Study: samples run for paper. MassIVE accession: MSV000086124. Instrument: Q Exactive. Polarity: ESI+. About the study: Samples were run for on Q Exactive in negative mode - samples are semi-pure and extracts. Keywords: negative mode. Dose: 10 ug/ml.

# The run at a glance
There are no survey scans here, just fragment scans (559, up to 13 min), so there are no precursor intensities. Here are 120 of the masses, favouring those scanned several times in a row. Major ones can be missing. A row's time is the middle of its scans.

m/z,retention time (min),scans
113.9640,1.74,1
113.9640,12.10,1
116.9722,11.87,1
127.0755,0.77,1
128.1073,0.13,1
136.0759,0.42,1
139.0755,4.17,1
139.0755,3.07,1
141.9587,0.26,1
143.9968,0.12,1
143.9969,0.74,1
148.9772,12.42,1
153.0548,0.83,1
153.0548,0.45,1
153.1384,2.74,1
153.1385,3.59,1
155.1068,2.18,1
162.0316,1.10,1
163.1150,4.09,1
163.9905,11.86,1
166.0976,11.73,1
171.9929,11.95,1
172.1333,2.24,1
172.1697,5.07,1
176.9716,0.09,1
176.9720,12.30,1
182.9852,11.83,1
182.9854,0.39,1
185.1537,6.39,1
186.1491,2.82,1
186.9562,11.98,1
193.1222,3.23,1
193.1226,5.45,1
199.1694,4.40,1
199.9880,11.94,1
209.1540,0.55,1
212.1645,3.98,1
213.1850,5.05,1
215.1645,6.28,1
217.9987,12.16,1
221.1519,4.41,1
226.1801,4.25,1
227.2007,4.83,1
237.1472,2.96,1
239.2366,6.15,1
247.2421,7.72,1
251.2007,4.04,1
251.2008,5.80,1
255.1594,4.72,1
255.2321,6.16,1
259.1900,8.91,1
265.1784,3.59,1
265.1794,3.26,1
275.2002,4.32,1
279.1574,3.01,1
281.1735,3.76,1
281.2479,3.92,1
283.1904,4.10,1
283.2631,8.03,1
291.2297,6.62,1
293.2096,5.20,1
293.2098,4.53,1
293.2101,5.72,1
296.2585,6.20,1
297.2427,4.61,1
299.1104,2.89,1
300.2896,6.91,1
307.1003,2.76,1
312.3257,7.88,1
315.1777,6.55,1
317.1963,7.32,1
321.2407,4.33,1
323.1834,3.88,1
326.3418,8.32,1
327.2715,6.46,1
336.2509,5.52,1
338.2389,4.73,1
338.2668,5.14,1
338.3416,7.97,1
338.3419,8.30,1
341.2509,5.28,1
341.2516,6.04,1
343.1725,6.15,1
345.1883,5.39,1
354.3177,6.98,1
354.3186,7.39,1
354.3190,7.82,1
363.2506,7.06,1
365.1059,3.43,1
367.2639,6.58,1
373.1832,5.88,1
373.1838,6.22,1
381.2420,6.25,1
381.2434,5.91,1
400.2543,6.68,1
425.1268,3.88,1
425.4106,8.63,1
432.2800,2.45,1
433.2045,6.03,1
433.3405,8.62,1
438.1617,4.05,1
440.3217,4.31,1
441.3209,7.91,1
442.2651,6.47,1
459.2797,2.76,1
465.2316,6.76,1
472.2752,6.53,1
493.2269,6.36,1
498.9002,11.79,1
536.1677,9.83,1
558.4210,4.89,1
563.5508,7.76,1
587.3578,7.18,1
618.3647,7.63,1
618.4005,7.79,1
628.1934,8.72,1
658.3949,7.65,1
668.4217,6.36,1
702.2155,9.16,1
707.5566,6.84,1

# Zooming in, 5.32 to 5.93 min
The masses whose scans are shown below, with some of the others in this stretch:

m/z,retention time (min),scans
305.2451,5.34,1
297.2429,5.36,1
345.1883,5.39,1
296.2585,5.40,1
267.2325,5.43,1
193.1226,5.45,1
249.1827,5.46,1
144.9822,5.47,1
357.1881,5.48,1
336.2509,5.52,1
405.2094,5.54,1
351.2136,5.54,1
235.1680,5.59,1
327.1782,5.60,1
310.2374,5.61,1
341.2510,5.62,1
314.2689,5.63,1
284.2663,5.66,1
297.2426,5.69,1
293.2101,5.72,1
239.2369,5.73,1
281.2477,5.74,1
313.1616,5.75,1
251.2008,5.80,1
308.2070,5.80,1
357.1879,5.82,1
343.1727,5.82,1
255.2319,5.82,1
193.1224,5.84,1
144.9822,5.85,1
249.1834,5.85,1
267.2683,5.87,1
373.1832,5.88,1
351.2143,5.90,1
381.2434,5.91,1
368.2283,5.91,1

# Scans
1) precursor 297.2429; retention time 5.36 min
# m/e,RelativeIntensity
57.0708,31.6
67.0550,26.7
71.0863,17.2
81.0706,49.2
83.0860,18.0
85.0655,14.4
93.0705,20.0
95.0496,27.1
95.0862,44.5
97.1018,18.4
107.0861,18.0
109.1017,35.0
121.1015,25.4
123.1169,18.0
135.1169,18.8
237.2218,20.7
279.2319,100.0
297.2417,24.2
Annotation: Ion formula C18H33O3+; adduct and structure open.
Peak formulas, by exact mass: 297.2417 precursor; 279.2319 C18H31O2+ loss of H2O; 237.2218 C16H29O+ loss of C2H4O2; 135.1169 C10H15+; 123.1169 C9H15+; 121.1015 C9H13+; 109.1017 C8H13+; 107.0861 C8H11+; 97.1018 C7H13+; 95.0862 C7H11+; 95.0496 C6H7O+; 93.0705 C7H9+; 85.0655 C5H9O+; 83.0860 C6H11+; 81.0706 C6H9+; 71.0863 C5H11+; 67.0550 C5H7+; 57.0708 C4H9+

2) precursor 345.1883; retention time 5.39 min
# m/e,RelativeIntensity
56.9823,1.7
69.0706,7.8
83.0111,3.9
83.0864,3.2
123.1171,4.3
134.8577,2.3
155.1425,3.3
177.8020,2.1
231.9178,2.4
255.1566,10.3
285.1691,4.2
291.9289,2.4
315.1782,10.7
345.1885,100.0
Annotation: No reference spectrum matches. No formula scored well. Precursor loses CH2O to 315.1782, C2H4O2 to 285.1691. By mass alone: 123.1171 C9H15+, 83.0864 C6H11+, 69.0706 C5H9+.

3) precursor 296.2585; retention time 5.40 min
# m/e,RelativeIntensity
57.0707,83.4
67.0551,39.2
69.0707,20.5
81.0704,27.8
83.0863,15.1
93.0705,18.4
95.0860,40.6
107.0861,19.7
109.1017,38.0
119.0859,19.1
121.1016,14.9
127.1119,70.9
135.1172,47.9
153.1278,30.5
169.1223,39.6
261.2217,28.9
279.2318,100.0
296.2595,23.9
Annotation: Ion formula C18H34NO2+; adduct and structure open.
Peak formulas, by exact mass: 296.2595 precursor; 261.2217 C18H29O+ loss of H2O + NH3; 169.1223 C10H17O2+; 153.1278 C10H17O+; 135.1172 C10H15+; 127.1119 C8H15O+; 121.1016 C9H13+; 119.0859 C9H11+; 109.1017 C8H13+; 107.0861 C8H11+; 95.0860 C7H11+; 93.0705 C7H9+; 83.0863 C6H11+; 81.0704 C6H9+; 69.0707 C5H9+; 67.0551 C5H7+; 57.0707 C4H9+

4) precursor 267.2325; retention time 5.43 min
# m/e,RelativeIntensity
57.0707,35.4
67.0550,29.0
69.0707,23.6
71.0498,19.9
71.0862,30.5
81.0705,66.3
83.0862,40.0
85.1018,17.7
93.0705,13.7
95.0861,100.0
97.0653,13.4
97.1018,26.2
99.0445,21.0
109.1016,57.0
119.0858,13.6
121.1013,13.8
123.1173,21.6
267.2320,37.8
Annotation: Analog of FA 18:1; mass difference -16.0313, -CH4. Likely C17H30O2, observed as [M+H]+. The formula is firmer than the structure.
Peak formulas, by exact mass: 267.2320 precursor; 123.1173 C9H15+; 121.1013 C9H13+; 119.0858 C9H11+; 109.1016 C8H13+; 97.1018 C7H13+; 97.0653 C6H9O+; 95.0861 C7H11+; 93.0705 C7H9+; 85.1018 C6H13+; 83.0862 C6H11+; 81.0705 C6H9+; 71.0862 C5H11+; 71.0498 C4H7O+; 69.0707 C5H9+; 67.0550 C5H7+; 57.0707 C4H9+

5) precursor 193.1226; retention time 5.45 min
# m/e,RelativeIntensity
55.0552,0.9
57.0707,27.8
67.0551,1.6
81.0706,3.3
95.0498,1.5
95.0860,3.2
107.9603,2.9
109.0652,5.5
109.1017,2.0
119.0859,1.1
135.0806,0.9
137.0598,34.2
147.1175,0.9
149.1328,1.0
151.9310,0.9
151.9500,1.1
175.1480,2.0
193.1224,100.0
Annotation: Ion formula C12H17O2+; adduct and structure open.
Peak formulas, by exact mass: 193.1224 precursor; 137.0598 C8H9O2+ loss of C4H8; 109.1017 C8H13+ loss of C4H4O2; 109.0652 C7H9O+ loss of C5H8O; 95.0860 C7H11+ loss of C5H6O2; 95.0498 C6H7O+ loss of C6H10O; 81.0706 C6H9+; 67.0551 C5H7+; 57.0707 C4H9+

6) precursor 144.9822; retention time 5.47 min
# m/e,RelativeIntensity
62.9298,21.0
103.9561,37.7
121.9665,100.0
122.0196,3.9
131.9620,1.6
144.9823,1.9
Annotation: Reads as inorganic or metal-containing ion.

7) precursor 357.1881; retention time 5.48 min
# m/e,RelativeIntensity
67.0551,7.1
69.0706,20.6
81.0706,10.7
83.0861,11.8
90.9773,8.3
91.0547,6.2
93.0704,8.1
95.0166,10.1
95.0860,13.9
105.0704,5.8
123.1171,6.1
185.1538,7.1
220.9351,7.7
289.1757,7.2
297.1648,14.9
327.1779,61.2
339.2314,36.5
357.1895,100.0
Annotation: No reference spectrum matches. No formula scored well. Precursor loses CH2O to 327.1779. By mass alone: 123.1171 C9H15+, 105.0704 C8H9+, 95.0860 C7H11+, 93.0704 C7H9+, 91.0547 C7H7+, 83.0861 C6H11+, 81.0706 C6H9+, 69.0706 C5H9+.

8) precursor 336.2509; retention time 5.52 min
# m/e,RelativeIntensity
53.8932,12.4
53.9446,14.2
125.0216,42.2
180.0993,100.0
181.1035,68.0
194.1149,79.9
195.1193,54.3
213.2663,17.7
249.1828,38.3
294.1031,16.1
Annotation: Tentative composition C18H35NNaO3+. This ion alone may not settle the call.
Peak formulas, by exact mass: 249.1828 C14H26NaO2+ loss of C4H9NO; 194.1149 C9H17NNaO2+; 180.0993 C8H15NNaO2+; 125.0216 C4H6NaO3+

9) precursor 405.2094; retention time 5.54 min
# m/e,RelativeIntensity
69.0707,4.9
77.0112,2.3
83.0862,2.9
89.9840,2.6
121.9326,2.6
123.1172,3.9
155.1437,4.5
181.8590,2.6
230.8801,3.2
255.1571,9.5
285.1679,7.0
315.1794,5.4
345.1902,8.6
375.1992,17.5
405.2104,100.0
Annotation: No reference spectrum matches. Candidate ion formulas, none certain: C17H34NaO9+, score 0.70. If right, neutral C17H34O9, [M+Na]+. Under C17H34NaO9+: assigned product ions: 375.1992 C16H32NaO8+, 345.1902 C15H30NaO7+, 315.1794 C14H28NaO6+, 285.1679 C13H26NaO5+, 255.1571 C12H24NaO4+, 155.1437 C10H19O+, 123.1172 C9H15+, 83.0862 C6H11+, 69.0707 C5H9+. Precursor loses CH2O to 375.1992, C2H4O2 to 345.1902.

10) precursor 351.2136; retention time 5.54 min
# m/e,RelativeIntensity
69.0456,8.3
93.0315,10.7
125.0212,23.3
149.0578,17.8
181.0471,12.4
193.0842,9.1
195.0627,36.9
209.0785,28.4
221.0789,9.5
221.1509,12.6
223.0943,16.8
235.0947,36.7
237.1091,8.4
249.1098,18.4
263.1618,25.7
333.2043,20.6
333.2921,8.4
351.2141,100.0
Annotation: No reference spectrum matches. Candidate ion formulas, none certain: C16H27N6O3+, score 0.20. Precursor loses H2O to 333.2043. By mass alone: 69.0456 C3H5N2+.

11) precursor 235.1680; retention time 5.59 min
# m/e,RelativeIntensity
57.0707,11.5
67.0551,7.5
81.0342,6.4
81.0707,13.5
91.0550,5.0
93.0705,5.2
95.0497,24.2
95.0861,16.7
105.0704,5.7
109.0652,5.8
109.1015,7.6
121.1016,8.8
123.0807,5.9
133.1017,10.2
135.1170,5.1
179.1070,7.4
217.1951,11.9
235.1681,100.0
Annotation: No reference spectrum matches. No formula scored well. Precursor loses C4H8 to 179.1070. By mass alone: 135.1170 C10H15+, 133.1017 C10H13+, 123.0807 C8H11O+, 121.1016 C9H13+, 109.1015 C8H13+, 109.0652 C7H9O+, 105.0704 C8H9+, 95.0861 C7H11+, 95.0497 C6H7O+, 93.0705 C7H9+, 91.0550 C7H7+, 81.0707 C6H9+, 81.0342 C5H5O+, 67.0551 C5H7+. Often a marker: 91.0550 (benzyl or tropylium); isomers are possible.

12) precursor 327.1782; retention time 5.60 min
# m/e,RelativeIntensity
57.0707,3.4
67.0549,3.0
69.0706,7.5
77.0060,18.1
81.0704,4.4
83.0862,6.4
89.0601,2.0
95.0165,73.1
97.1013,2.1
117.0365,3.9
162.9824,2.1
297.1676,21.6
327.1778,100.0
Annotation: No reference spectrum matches. No formula scored well. Precursor loses CH2O to 297.1676. By mass alone: 83.0862 C6H11+, 81.0704 C6H9+, 69.0706 C5H9+.

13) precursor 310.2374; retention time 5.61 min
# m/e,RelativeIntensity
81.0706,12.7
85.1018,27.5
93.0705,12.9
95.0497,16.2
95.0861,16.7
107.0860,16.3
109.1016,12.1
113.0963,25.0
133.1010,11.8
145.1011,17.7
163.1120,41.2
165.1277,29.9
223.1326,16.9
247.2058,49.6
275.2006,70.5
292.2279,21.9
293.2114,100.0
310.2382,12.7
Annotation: Ion formula C18H32NO3+; adduct and structure open.
Peak formulas, by exact mass: 310.2382 precursor; 293.2114 C18H29O3+ loss of NH3; 292.2279 C18H30NO2+ loss of H2O; 275.2006 C18H27O2+ loss of H2O + NH3; 247.2058 C17H27O+ loss of CH5NO2; 165.1277 C11H17O+; 163.1120 C11H15O+; 145.1011 C11H13+; 133.1010 C10H13+; 113.0963 C7H13O+; 109.1016 C8H13+; 107.0860 C8H11+; 95.0861 C7H11+; 95.0497 C6H7O+; 93.0705 C7H9+; 85.1018 C6H13+; 81.0706 C6H9+

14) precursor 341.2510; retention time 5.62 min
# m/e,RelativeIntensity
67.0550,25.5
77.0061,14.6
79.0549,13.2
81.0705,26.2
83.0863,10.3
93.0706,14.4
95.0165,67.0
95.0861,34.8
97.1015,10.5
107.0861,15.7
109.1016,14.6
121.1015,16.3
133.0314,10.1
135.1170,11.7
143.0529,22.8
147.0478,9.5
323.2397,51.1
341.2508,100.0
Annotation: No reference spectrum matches. No formula scored well. By mass alone: 135.1170 C10H15+, 121.1015 C9H13+, 109.1016 C8H13+, 107.0861 C8H11+, 97.1015 C7H13+, 95.0861 C7H11+, 93.0706 C7H9+, 83.0863 C6H11+, 81.0705 C6H9+, 79.0549 C6H7+, 67.0550 C5H7+.

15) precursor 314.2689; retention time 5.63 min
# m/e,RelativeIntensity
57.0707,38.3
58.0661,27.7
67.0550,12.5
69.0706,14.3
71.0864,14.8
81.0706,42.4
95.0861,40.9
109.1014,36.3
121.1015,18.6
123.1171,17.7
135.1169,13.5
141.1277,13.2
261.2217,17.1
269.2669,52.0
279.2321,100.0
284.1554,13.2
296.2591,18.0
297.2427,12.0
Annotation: Ion formula C18H36NO3+; adduct and structure open.
Peak formulas, by exact mass: 297.2427 C18H33O3+ loss of NH3; 296.2591 C18H34NO2+ loss of H2O; 279.2321 C18H31O2+ loss of H2O + NH3; 261.2217 C18H29O+ loss of 2 H2O + NH3; 141.1277 C9H17O+; 135.1169 C10H15+; 123.1171 C9H15+; 121.1015 C9H13+; 109.1014 C8H13+; 95.0861 C7H11+; 81.0706 C6H9+; 71.0864 C5H11+; 69.0706 C5H9+; 67.0550 C5H7+; 57.0707 C4H9+

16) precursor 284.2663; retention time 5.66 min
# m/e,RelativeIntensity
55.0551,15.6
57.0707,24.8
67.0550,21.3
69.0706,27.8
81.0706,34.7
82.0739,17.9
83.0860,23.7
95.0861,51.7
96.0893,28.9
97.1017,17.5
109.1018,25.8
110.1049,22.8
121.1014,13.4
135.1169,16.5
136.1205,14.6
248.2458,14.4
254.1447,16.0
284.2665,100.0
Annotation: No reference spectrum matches. No formula scored well. Precursor loses 2 H2O to 248.2458. By mass alone: 83.0860 C6H11+, 81.0706 C6H9+, 69.0706 C5H9+, 67.0550 C5H7+, 57.0707 C4H9+.

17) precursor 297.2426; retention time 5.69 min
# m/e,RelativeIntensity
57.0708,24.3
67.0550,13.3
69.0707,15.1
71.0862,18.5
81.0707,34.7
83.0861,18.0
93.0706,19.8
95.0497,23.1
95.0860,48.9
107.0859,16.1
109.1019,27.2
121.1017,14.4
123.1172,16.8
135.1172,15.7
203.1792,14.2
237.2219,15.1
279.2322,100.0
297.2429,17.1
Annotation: Ion formula C18H33O3+; adduct and structure open.
Peak formulas, by exact mass: 297.2429 precursor; 279.2322 C18H31O2+ loss of H2O; 237.2219 C16H29O+ loss of C2H4O2; 203.1792 C15H23+; 135.1172 C10H15+; 123.1172 C9H15+; 121.1017 C9H13+; 109.1019 C8H13+; 107.0859 C8H11+; 95.0860 C7H11+; 95.0497 C6H7O+; 93.0706 C7H9+; 83.0861 C6H11+; 81.0707 C6H9+; 71.0862 C5H11+; 69.0707 C5H9+; 67.0550 C5H7+; 57.0708 C4H9+

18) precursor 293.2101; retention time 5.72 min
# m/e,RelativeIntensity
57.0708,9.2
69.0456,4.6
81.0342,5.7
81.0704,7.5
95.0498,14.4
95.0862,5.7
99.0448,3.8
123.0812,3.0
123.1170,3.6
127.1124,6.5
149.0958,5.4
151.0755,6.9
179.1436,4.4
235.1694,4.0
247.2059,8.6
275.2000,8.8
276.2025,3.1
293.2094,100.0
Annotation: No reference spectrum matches. No formula scored well. Precursor loses H2O to 275.2000, CH2O2 to 247.2059. By mass alone: 127.1124 C8H15O+, 123.1170 C9H15+, 123.0812 C8H11O+, 99.0448 C5H7O2+, 95.0862 C7H11+, 95.0498 C6H7O+, 81.0704 C6H9+, 81.0342 C5H5O+, 69.0456 C3H5N2+.

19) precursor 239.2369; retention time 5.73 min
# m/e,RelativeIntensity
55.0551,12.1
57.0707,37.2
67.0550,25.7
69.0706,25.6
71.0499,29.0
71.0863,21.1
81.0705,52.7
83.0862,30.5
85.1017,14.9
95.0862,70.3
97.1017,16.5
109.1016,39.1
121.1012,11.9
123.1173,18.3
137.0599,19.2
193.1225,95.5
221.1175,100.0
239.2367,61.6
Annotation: Ion formula C16H31O+; adduct and structure open.
Peak formulas, by exact mass: 239.2367 precursor; 123.1173 C9H15+; 121.1012 C9H13+; 109.1016 C8H13+; 97.1017 C7H13+; 95.0862 C7H11+; 85.1017 C6H13+; 83.0862 C6H11+; 81.0705 C6H9+; 71.0863 C5H11+; 71.0499 C4H7O+; 69.0706 C5H9+; 67.0550 C5H7+; 57.0707 C4H9+; 55.0551 C4H7+

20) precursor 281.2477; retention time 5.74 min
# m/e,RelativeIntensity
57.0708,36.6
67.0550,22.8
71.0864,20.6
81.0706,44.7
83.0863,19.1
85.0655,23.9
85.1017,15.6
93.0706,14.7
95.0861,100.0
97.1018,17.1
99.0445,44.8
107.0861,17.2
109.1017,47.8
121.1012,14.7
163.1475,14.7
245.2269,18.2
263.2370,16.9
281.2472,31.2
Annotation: Ion formula C18H33O2+; adduct and structure open.
Peak formulas, by exact mass: 281.2472 precursor; 263.2370 C18H31O+ loss of H2O; 245.2269 C18H29+ loss of 2 H2O; 121.1012 C9H13+; 109.1017 C8H13+; 107.0861 C8H11+; 99.0445 C5H7O2+; 97.1018 C7H13+; 95.0861 C7H11+; 93.0706 C7H9+; 85.1017 C6H13+; 85.0655 C5H9O+; 83.0863 C6H11+; 81.0706 C6H9+; 71.0864 C5H11+; 67.0550 C5H7+; 57.0708 C4H9+

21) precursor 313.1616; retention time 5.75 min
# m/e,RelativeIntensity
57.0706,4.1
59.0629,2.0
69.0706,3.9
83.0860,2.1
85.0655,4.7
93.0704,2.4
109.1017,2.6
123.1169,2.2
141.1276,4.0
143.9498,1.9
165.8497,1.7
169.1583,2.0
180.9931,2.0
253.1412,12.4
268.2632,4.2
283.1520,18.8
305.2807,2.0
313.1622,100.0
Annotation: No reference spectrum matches. No formula scored well. Precursor loses CH2O to 283.1520, C2H4O2 to 253.1412. By mass alone: 141.1276 C9H17O+, 123.1169 C9H15+, 109.1017 C8H13+, 93.0704 C7H9+, 85.0655 C5H9O+, 83.0860 C6H11+, 69.0706 C5H9+, 57.0706 C4H9+.

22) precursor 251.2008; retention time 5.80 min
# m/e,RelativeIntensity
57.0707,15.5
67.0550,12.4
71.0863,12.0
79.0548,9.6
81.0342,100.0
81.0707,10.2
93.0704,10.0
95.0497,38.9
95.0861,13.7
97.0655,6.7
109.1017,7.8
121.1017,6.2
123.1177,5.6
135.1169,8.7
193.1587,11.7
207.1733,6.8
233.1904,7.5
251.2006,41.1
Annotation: Ion formula C16H27O2+; adduct and structure open.
Peak formulas, by exact mass: 251.2006 precursor; 233.1904 C16H25O+ loss of H2O; 193.1587 C13H21O+ loss of C3H6O; 135.1169 C10H15+; 123.1177 C9H15+; 121.1017 C9H13+; 109.1017 C8H13+; 97.0655 C6H9O+; 95.0861 C7H11+; 95.0497 C6H7O+; 93.0704 C7H9+; 81.0707 C6H9+; 81.0342 C5H5O+; 79.0548 C6H7+; 71.0863 C5H11+; 67.0550 C5H7+; 57.0707 C4H9+

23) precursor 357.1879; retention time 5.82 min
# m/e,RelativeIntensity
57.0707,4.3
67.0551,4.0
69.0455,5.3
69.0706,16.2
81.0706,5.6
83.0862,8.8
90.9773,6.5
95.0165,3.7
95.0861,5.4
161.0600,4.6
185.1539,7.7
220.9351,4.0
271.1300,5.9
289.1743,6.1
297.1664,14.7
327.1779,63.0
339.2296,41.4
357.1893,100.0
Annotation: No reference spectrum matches. No formula scored well. Precursor loses CH2O to 327.1779. By mass alone: 95.0861 C7H11+, 83.0862 C6H11+, 81.0706 C6H9+, 69.0706 C5H9+, 69.0455 C3H5N2+.

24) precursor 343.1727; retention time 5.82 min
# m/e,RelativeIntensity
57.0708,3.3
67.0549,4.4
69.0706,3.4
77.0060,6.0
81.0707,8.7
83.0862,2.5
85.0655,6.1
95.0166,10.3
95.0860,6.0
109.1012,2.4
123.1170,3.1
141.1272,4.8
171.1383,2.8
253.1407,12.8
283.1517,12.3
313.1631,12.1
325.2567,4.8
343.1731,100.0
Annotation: Tentative composition C15H28NaO7+.
Peak formulas, by exact mass: 343.1731 precursor; 313.1631 C14H26NaO6+ loss of CH2O; 283.1517 C13H24NaO5+ loss of C2H4O2; 171.1383 C10H19O2+; 141.1272 C9H17O+; 123.1170 C9H15+; 109.1012 C8H13+; 95.0860 C7H11+; 85.0655 C5H9O+; 83.0862 C6H11+; 81.0707 C6H9+; 69.0706 C5H9+; 67.0549 C5H7+; 57.0708 C4H9+

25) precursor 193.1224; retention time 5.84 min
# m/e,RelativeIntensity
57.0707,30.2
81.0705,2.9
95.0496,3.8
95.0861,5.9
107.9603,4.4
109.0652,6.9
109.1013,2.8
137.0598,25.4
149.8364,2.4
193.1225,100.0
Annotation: Likely formula C12H16O2 ([M+H]+, ion C12H17O2+). Class: Benzene and substituted derivatives.
Peak formulas, by exact mass: 193.1225 precursor; 137.0598 C8H9O2+ loss of C4H8; 109.1013 C8H13+ loss of C4H4O2; 109.0652 C7H9O+ loss of C5H8O; 95.0861 C7H11+ loss of C5H6O2; 95.0496 C6H7O+ loss of C6H10O; 81.0705 C6H9+; 57.0707 C4H9+
Possible structures for C12H16O2 [M+H]+ (probability): 0.10 3-tert-butyl-4-methoxybenzaldehyde, COc1ccc(C=O)cc1C(C)(C)C; 0.05 5-tert-butyl-2-methoxybenzaldehyde, COc1ccc(C(C)(C)C)cc1C=O; 0.85 other

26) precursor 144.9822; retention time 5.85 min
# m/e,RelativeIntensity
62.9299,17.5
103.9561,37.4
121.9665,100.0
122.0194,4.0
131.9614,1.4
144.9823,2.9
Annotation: Reads as inorganic or metal-containing ion.

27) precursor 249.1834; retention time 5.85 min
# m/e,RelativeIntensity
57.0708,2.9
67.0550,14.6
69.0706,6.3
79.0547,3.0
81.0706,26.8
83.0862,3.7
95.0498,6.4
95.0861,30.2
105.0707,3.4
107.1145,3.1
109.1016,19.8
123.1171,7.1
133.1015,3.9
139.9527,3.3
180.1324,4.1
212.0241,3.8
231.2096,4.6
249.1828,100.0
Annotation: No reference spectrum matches. No formula scored well. By mass alone: 133.1015 C10H13+, 123.1171 C9H15+, 109.1016 C8H13+, 95.0861 C7H11+, 83.0862 C6H11+, 81.0706 C6H9+, 79.0547 C6H7+, 69.0706 C5H9+, 67.0550 C5H7+.

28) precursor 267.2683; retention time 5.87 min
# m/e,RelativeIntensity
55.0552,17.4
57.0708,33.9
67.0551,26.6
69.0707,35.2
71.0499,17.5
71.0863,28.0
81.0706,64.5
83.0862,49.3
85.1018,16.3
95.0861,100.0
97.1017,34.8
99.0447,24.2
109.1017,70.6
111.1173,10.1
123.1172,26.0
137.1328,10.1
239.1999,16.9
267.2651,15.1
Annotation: A weak lead: FOH 18:2, C18H34O, [M+H]+.
Peak formulas, by exact mass: 137.1328 C10H17+; 123.1172 C9H15+; 111.1173 C8H15+; 109.1017 C8H13+; 97.1017 C7H13+; 95.0861 C7H11+; 85.1018 C6H13+; 83.0862 C6H11+; 81.0706 C6H9+; 71.0863 C5H11+; 71.0499 C4H7O+; 69.0707 C5H9+; 67.0551 C5H7+; 57.0708 C4H9+; 55.0552 C4H7+

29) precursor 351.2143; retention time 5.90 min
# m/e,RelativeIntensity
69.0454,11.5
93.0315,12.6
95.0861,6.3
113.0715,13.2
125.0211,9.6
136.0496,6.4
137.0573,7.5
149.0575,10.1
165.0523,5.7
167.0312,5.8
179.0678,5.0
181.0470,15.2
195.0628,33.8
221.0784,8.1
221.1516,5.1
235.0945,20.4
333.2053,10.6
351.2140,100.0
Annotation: Tentative composition C18H32NaO5+. The call may need more than this one scan.
Peak formulas, by exact mass: 351.2140 precursor; 333.2053 C18H30NaO4+ loss of H2O; 235.0945 C11H16NaO4+; 221.1516 C12H22NaO2+; 221.0784 C10H14NaO4+; 195.0628 C8H12NaO4+; 181.0470 C7H10NaO4+; 179.0678 C8H12NaO3+; 167.0312 C6H8NaO4+; 165.0523 C7H10NaO3+; 149.0575 C7H10NaO2+; 137.0573 C6H10NaO2+; 125.0211 C4H6NaO3+; 95.0861 C7H11+; 93.0315 C4H6NaO+

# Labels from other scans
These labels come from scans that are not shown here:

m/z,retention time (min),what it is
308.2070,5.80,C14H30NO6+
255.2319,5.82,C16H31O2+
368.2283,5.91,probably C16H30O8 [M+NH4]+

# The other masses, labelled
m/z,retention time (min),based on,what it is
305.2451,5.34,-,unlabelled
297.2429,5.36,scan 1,C18H33O3+
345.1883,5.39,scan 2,unlabelled
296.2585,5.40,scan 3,C18H34NO2+
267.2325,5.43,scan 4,probably C17H30O2 [M+H]+
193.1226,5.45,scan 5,C12H17O2+
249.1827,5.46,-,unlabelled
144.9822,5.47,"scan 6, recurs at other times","probably an inorganic or metal-containing ion (perhaps background, or a peak's tail)"
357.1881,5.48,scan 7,unlabelled
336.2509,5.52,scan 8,tentatively C18H35NNaO3+
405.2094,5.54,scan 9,unlabelled
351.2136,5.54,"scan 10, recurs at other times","unlabelled (perhaps background, or a peak's tail)"
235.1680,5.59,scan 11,unlabelled
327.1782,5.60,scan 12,unlabelled
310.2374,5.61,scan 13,C18H32NO3+
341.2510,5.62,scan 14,unlabelled
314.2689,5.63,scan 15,C18H36NO3+
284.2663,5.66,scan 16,unlabelled
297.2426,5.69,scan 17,C18H33O3+
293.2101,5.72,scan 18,unlabelled
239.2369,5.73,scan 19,C16H31O+
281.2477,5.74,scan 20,C18H33O2+
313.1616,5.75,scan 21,unlabelled
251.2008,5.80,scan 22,C16H27O2+
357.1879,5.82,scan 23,unlabelled
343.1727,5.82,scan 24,tentatively C15H28NaO7+
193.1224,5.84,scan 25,probably C12H16O2 [M+H]+
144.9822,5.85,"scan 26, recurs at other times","probably an inorganic or metal-containing ion (perhaps background, or a peak's tail)"
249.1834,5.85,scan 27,unlabelled
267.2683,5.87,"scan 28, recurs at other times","tentatively FOH 18:2, C18H34O [M+H]+ (perhaps background, or a peak's tail)"
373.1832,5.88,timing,probably [M+Na]+ of the molecule that gives 368.2283 (C16H30O8)
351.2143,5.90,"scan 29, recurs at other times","tentatively C18H32NaO5+ (perhaps background, or a peak's tail)"
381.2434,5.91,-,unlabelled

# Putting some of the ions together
- At 5.91 min, 2 masses probably come from one molecule, C16H30O8: 368.2283 [M+NH4]+ and 373.1832 [M+Na]+.